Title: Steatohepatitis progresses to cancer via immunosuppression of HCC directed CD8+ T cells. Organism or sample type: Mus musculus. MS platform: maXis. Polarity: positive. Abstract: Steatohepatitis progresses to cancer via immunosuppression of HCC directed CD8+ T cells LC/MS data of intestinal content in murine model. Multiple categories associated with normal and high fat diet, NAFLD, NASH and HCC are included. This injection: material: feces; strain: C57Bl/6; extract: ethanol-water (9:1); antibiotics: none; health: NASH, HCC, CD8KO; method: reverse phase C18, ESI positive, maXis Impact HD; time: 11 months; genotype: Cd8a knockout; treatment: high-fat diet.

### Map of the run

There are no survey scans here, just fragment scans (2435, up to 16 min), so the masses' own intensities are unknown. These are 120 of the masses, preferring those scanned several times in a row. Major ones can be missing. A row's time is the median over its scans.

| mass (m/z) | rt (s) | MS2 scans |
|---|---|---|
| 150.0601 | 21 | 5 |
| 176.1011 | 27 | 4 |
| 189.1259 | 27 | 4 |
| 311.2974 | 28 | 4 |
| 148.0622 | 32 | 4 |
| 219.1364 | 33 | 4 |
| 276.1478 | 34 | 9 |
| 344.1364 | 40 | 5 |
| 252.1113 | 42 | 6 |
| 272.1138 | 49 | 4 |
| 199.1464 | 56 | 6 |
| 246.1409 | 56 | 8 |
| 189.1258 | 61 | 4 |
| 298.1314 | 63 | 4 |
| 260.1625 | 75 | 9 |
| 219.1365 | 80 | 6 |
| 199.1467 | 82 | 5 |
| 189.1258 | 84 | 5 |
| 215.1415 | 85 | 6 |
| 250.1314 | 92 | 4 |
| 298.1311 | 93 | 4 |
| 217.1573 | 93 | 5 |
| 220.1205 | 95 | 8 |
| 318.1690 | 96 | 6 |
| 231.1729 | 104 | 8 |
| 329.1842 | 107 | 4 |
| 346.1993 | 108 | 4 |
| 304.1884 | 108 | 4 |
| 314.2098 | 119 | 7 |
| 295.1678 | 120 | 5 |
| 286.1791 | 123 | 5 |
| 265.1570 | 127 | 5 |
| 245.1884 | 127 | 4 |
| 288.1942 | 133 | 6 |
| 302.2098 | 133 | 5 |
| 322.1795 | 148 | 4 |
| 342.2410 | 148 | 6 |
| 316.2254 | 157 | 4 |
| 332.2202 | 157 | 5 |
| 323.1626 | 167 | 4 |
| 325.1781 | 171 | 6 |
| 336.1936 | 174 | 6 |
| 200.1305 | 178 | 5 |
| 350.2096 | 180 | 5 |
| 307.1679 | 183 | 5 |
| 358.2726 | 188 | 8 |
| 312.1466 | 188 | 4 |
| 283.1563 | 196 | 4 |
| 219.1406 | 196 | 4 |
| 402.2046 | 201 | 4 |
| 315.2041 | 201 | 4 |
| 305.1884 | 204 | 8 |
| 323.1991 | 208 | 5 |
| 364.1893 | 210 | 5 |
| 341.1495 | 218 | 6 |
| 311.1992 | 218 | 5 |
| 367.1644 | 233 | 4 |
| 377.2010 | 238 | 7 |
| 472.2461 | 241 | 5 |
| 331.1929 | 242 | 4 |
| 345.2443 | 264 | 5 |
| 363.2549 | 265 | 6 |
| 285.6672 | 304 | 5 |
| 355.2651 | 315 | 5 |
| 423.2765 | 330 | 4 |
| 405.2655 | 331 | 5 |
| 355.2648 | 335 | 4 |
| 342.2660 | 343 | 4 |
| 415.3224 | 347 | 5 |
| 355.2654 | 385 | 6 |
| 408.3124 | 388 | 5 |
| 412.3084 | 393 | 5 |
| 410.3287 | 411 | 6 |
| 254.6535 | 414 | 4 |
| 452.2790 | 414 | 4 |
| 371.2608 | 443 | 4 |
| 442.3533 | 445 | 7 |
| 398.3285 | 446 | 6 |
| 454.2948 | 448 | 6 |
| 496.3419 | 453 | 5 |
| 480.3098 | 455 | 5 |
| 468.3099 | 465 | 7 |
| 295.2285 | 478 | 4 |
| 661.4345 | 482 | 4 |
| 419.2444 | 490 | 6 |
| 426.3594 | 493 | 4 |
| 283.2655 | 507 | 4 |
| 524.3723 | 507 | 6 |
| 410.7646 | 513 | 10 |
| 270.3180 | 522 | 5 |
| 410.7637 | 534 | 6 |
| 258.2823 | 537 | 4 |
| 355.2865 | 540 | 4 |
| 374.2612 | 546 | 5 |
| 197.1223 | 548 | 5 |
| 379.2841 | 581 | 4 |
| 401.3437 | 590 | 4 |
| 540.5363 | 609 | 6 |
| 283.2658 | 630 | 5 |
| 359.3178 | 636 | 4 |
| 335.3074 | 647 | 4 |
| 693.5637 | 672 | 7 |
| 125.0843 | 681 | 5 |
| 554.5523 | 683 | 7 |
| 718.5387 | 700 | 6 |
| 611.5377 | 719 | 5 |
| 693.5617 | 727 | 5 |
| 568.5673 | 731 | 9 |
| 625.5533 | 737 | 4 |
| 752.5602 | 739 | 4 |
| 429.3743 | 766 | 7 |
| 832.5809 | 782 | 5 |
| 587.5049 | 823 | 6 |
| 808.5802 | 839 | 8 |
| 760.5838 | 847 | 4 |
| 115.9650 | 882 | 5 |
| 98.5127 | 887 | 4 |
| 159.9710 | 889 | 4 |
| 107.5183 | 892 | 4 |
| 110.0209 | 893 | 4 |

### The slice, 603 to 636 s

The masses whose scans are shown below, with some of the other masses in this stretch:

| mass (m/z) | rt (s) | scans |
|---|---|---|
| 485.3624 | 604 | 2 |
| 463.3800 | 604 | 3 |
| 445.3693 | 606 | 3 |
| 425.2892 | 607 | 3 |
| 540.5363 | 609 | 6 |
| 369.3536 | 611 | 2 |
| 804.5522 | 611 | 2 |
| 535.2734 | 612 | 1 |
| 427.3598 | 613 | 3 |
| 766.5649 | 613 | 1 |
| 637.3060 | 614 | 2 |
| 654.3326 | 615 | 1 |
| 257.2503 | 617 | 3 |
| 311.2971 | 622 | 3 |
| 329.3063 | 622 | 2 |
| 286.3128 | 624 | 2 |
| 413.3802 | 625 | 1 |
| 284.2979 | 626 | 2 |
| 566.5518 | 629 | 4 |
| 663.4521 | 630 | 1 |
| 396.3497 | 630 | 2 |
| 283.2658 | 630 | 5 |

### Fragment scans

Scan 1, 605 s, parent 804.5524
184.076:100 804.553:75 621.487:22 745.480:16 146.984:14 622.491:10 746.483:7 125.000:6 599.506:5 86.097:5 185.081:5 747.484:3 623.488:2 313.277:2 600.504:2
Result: [M+H]+ of PC 38:7, C46H78NO8P. (p = 0.94).
Fragment ions: 86.097 = C5H12N+; 125.000 = C2H6O4P+; 146.984 = C4H4O4P+; 745.480 = C43H70O8P+ loss of C3H9N; 804.553 = C46H79NO8P+ precursor

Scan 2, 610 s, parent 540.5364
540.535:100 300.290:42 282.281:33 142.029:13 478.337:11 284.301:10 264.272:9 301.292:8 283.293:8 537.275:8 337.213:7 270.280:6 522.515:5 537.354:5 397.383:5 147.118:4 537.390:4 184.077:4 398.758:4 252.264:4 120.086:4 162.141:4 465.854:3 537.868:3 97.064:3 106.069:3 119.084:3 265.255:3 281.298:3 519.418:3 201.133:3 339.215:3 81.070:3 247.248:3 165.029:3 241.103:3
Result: Best ion formula, uncertain: C34H70NO3+. This scan alone may not settle the call. (p = 0.81).
Fragment ions: 81.070 = C6H9+; 97.064 = C6H9O+; 147.118 = C11H15+; 264.272 = C18H34N+; 265.255 = C18H33O+; 270.280 = C17H36NO+; 282.281 = C18H36NO+; 300.290 = C18H38NO2+; 540.535 = C34H70NO3+ precursor

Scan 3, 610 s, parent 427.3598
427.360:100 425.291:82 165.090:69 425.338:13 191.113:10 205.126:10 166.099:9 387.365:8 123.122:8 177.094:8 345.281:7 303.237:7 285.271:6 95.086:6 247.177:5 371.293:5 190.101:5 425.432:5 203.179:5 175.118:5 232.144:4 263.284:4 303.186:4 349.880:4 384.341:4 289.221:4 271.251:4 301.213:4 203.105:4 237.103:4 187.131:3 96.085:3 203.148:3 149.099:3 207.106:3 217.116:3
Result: Best ion formula, uncertain: C29H47O2+. This scan alone may not settle the call.

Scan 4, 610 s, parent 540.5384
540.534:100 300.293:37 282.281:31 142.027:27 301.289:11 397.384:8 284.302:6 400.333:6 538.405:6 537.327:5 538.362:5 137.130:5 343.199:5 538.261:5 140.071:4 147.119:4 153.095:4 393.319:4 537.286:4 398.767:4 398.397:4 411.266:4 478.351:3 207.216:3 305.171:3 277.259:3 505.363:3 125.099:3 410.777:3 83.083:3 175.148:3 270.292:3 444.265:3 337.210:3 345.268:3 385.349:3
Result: Best ion formula, uncertain: C34H70NO3+. This scan alone may not settle the call.

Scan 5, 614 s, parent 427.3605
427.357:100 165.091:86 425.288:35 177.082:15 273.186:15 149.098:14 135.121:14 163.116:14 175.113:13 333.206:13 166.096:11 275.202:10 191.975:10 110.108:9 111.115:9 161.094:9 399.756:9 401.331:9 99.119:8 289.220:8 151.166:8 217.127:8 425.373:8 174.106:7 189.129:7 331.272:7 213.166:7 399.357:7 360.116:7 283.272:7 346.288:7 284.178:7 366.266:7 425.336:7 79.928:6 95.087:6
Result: Best ion formula, uncertain: C29H47O2+. This scan alone may not settle the call.

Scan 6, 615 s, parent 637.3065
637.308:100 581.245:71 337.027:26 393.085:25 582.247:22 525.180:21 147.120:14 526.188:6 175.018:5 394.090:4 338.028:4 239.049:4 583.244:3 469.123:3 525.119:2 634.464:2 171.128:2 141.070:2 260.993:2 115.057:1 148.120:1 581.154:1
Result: Best ion formula, uncertain: C33H51O8P2+. (p = 0.58).
Possible structures for C33H50O8P2 [M+H]+ (probability): 47% CC(C)(C)c1ccc(OP2(=O)OCC3(CO2)COP(=O)(Oc2ccc(C(C)(C)C)cc2C(C)(C)C)OC3)c(C(C)(C)C)c1; 53% something else
Fragment ions: 147.120 = C11H15+; 393.085 = C15H23O8P2+; 469.123 = C21H27O8P2+; 525.180 = C25H35O8P2+; 581.245 = C29H43O8P2+ loss of C4H8; 637.308 = C33H51O8P2+ precursor

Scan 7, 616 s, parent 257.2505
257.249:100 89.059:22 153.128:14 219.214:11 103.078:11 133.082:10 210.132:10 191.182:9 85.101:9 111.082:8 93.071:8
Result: Best ion formula, uncertain: C16H33O2+. This scan alone may not settle the call. (p = 0.74).
Possible structures for C16H32O2 [M+H]+ (probability): 16% Methyl pentadecanoate, CCCCCCCCCCCCCCC(=O)OC; 4% Ethyl myristate, CCCCCCCCCCCCCC(=O)OCC; 3% Palmitic acid, CCCCCCCCCCCCCCCC(=O)O; 77% something else
Fragment ions: 85.101 = C6H13+; 93.071 = C7H9+; 111.082 = C7H11O+; 191.182 = C14H23+; 257.249 = C16H33O2+ precursor

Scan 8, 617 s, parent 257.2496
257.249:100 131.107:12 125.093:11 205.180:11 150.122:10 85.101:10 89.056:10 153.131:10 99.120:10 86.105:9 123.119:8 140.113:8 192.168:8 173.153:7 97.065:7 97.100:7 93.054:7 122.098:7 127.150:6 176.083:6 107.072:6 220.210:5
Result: Best ion formula, uncertain: C16H33O2+. This scan alone may not settle the call.

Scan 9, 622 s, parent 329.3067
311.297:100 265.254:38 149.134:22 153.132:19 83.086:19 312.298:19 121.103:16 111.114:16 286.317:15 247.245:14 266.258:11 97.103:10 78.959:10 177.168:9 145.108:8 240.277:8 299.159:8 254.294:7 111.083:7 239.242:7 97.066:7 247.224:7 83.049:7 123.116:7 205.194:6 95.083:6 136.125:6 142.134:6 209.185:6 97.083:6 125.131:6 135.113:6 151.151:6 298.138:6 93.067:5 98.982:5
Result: C20H41O3+; most likely C20H40O3 as [M+H]+. No structure assigned. (p = 0.95).
Possible structures for C20H40O3 [M+H]+ (probability): 9% ethyl 12-hydroxyoctadecanoate, CCCCCCC(O)CCCCCCCCCCC(=O)OCC; 7% ethyl 10-hydroxyoctadecanoate, CCCCCCCCC(O)CCCCCCCCC(=O)OCC; 6% ethyl 9-hydroxyoctadecanoate, CCCCCCCCCC(O)CCCCCCCC(=O)OCC; 78% something else
Fragment ions: 83.049 = C5H7O+; 83.086 = C6H11+; 97.066 = C6H9O+; 97.103 = C7H13+; 111.083 = C7H11O+; 121.103 = C9H13+; 123.116 = C9H15+; 149.134 = C11H17+; 239.242 = C16H31O+ loss of C4H10O2; 247.245 = C18H31+; 265.254 = C18H33O+; 311.297 = C20H39O2+ loss of H2O

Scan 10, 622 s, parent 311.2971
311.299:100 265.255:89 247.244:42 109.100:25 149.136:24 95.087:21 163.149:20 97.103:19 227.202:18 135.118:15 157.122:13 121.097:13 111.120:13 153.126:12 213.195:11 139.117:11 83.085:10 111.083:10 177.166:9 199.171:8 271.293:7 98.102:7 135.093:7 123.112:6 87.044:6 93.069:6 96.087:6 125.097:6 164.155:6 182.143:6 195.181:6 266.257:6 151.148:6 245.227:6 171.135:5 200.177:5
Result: Elutes with scan 9, and the two masses fit one molecule, C20H40O3, as [M+H]+ there and [M+H-H2O]+ here. So this ion is probably C20H39O2+.
Fragment ions: 83.085 = C6H11+; 87.044 = C4H7O2+; 95.087 = C7H11+; 97.103 = C7H13+; 125.097 = C8H13O+; 135.118 = C10H15+; 151.148 = C11H19+; 157.122 = C9H17O2+; 163.149 = C12H19+; 199.171 = C12H23O2+; 227.202 = C14H27O2+ loss of C6H12; 245.227 = C18H29+; 247.244 = C18H31+; 265.255 = C18H33O+ loss of C2H6O; 311.299 = C20H39O2+ precursor

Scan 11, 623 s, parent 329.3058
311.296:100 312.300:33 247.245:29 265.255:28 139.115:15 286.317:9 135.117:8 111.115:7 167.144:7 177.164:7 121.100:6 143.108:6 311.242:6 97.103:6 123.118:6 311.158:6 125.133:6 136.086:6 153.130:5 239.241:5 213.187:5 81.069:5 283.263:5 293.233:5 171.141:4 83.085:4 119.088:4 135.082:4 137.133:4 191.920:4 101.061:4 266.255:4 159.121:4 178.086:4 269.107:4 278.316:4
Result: C20H41O3+; most likely C20H40O3 as [M+H]+. No structure assigned. (p = 0.94).
Possible structures for C20H40O3 [M+H]+ (probability): 9% ethyl 12-hydroxyoctadecanoate, CCCCCCC(O)CCCCCCCCCCC(=O)OCC; 7% ethyl 10-hydroxyoctadecanoate, CCCCCCCCC(O)CCCCCCCCC(=O)OCC; 6% ethyl 9-hydroxyoctadecanoate, CCCCCCCCCC(O)CCCCCCCC(=O)OCC; 78% something else
Fragment ions: 81.069 = C6H9+; 83.085 = C6H11+; 97.103 = C7H13+; 123.118 = C9H15+; 125.133 = C9H17+; 135.117 = C10H15+; 137.133 = C10H17+; 143.108 = C8H15O2+; 153.130 = C10H17O+; 167.144 = C11H19O+; 171.141 = C10H19O2+; 177.164 = C13H21+; 213.187 = C13H25O2+; 239.241 = C16H31O+ loss of C4H10O2; 247.245 = C18H31+; 265.255 = C18H33O+; 283.263 = C18H35O2+ loss of C2H6O; 311.296 = C20H39O2+ loss of H2O

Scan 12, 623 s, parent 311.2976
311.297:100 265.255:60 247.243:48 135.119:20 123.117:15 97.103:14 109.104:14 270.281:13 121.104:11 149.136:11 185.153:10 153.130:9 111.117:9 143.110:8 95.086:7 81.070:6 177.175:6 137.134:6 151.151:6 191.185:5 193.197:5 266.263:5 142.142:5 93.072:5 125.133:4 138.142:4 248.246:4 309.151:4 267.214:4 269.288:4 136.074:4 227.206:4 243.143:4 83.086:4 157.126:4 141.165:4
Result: Elutes with scan 9, and together they fit one molecule, C20H40O3, as [M+H]+ there and [M+H-H2O]+ here. The ion is then C20H39O2+.
Fragment ions: 81.070 = C6H9+; 83.086 = C6H11+; 93.072 = C7H9+; 95.086 = C7H11+; 97.103 = C7H13+; 111.117 = C8H15+; 121.104 = C9H13+; 123.117 = C9H15+; 125.133 = C9H17+; 135.119 = C10H15+; 137.134 = C10H17+; 141.165 = C10H21+; 153.130 = C10H17O+; 185.153 = C11H21O2+; 193.197 = C14H25+; 247.243 = C18H31+; 265.255 = C18H33O+ loss of C2H6O; 269.288 = C18H37O+ loss of C2H2O; 311.297 = C20H39O2+ precursor

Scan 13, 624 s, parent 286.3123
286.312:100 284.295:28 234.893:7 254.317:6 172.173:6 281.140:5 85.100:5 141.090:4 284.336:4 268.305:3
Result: Best ion formula, uncertain: C18H40NO+. This scan alone may not settle the call.

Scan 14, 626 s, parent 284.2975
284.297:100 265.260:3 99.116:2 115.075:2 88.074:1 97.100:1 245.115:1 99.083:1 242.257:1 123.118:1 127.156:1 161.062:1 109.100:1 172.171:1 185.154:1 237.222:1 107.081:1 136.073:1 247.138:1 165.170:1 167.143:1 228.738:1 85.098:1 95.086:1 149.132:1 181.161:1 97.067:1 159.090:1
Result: Best ion formula, uncertain: C18H38NO+. This scan alone may not settle the call.

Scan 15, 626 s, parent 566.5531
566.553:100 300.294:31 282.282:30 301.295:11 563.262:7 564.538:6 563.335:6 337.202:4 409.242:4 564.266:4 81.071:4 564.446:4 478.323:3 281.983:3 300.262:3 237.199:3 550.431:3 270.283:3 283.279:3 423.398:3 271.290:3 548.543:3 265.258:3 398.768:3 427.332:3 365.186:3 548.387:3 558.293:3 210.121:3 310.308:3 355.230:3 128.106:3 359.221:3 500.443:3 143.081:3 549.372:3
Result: Best ion formula, uncertain: C36H72NO3+. This scan alone may not settle the call. (p = 0.75).
Fragment ions: 81.071 = C6H9+; 128.106 = C7H14NO+; 265.258 = C18H33O+; 270.283 = C17H36NO+; 282.282 = C18H36NO+; 300.294 = C18H38NO2+; 548.543 = C36H70NO2+ loss of H2O; 566.553 = C36H72NO3+ precursor

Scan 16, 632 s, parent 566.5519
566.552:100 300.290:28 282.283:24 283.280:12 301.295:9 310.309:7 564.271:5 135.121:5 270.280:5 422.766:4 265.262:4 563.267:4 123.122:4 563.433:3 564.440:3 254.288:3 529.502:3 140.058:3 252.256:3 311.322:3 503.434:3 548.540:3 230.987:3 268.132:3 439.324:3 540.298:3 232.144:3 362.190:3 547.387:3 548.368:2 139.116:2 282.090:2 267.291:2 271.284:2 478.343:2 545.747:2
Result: Best ion formula, uncertain: C36H72NO3+. (p = 0.83).
Possible structures for C36H71NO3 [M+H]+ (probability): 10% CCCCCCCCCCCCCCCCCC(=O)NCCCCCCCCCCCCCCCCCC(=O)O; 90% something else
Fragment ions: 254.288 = C17H36N+; 270.280 = C17H36NO+; 282.283 = C18H36NO+; 300.290 = C18H38NO2+; 548.540 = C36H70NO2+ loss of H2O; 566.552 = C36H72NO3+ precursor

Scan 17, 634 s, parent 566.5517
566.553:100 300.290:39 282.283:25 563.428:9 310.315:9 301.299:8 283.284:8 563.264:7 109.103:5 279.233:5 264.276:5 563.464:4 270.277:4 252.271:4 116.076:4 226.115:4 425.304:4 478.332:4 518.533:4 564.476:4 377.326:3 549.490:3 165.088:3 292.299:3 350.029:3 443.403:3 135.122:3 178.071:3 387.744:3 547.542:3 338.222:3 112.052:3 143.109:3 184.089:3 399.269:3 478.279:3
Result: Best ion formula, uncertain: C36H72NO3+. (p = 0.59).
Possible structures for C36H71NO3 [M+H]+ (probability): 21% CCCCCCCCCCCCCCCCCC(=O)NCCCCCCCCCCCCCCCCCC(=O)O; 79% something else
Fragment ions: 109.103 = C8H13+; 143.109 = C8H15O2+; 252.271 = C17H34N+; 279.233 = C18H31O2+; 282.283 = C18H36NO+; 292.299 = C20H38N+; 300.290 = C18H38NO2+; 310.315 = C20H40NO+; 518.533 = C35H68NO+ loss of CH4O2; 566.553 = C36H72NO3+ precursor

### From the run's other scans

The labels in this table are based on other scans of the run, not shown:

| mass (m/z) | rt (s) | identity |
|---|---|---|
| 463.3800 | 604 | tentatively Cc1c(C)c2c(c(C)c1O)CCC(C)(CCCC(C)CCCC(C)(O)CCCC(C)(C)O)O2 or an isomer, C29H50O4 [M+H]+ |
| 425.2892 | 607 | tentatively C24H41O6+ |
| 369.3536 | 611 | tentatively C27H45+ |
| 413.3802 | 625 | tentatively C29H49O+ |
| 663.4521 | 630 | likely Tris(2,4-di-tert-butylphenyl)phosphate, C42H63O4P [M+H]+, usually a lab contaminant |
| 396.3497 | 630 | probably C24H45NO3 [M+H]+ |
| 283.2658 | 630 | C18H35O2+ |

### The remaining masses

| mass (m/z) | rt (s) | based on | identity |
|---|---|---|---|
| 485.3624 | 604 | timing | probably [M+Na]+ of the molecule that gives 463.3800 (C29H50O4) |
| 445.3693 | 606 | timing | probably [M+H-H2O]+ of the molecule that gives 463.3800 (C29H50O4) |
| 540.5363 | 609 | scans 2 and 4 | tentatively C34H70NO3+ |
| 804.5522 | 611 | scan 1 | PC 38:7, C46H78NO8P [M+H]+ |
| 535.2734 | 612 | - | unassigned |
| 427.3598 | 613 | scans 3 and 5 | tentatively C29H47O2+ |
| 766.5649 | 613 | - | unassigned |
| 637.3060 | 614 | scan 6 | tentatively C33H51O8P2+ |
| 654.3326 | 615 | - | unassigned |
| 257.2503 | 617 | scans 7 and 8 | tentatively C16H33O2+ |
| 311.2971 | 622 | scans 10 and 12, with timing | probably [M+H-H2O]+ of the molecule that gives 329.3063 (C20H40O3) |
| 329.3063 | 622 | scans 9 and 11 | probably C20H40O3 [M+H]+ |
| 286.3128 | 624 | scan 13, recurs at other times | tentatively C18H40NO+ (perhaps background, or a peak's tail) |
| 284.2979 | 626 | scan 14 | tentatively C18H38NO+ |
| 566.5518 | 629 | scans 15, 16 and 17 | tentatively C36H72NO3+ |

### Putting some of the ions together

- At 604 s, 3 masses probably come from one molecule, tentatively Cc1c(C)c2c(c(C)c1O)CCC(C)(CCCC(C)CCCC(C)(O)CCCC(C)(C)O)O2 or an isomer (C29H50O4): 463.3800 [M+H]+, 485.3624 [M+Na]+ and 445.3693 [M+H-H2O]+.
- At 622 s, 2 masses probably come from one molecule, C20H40O3: 329.3063 [M+H]+ and 311.2971 [M+H-H2O]+.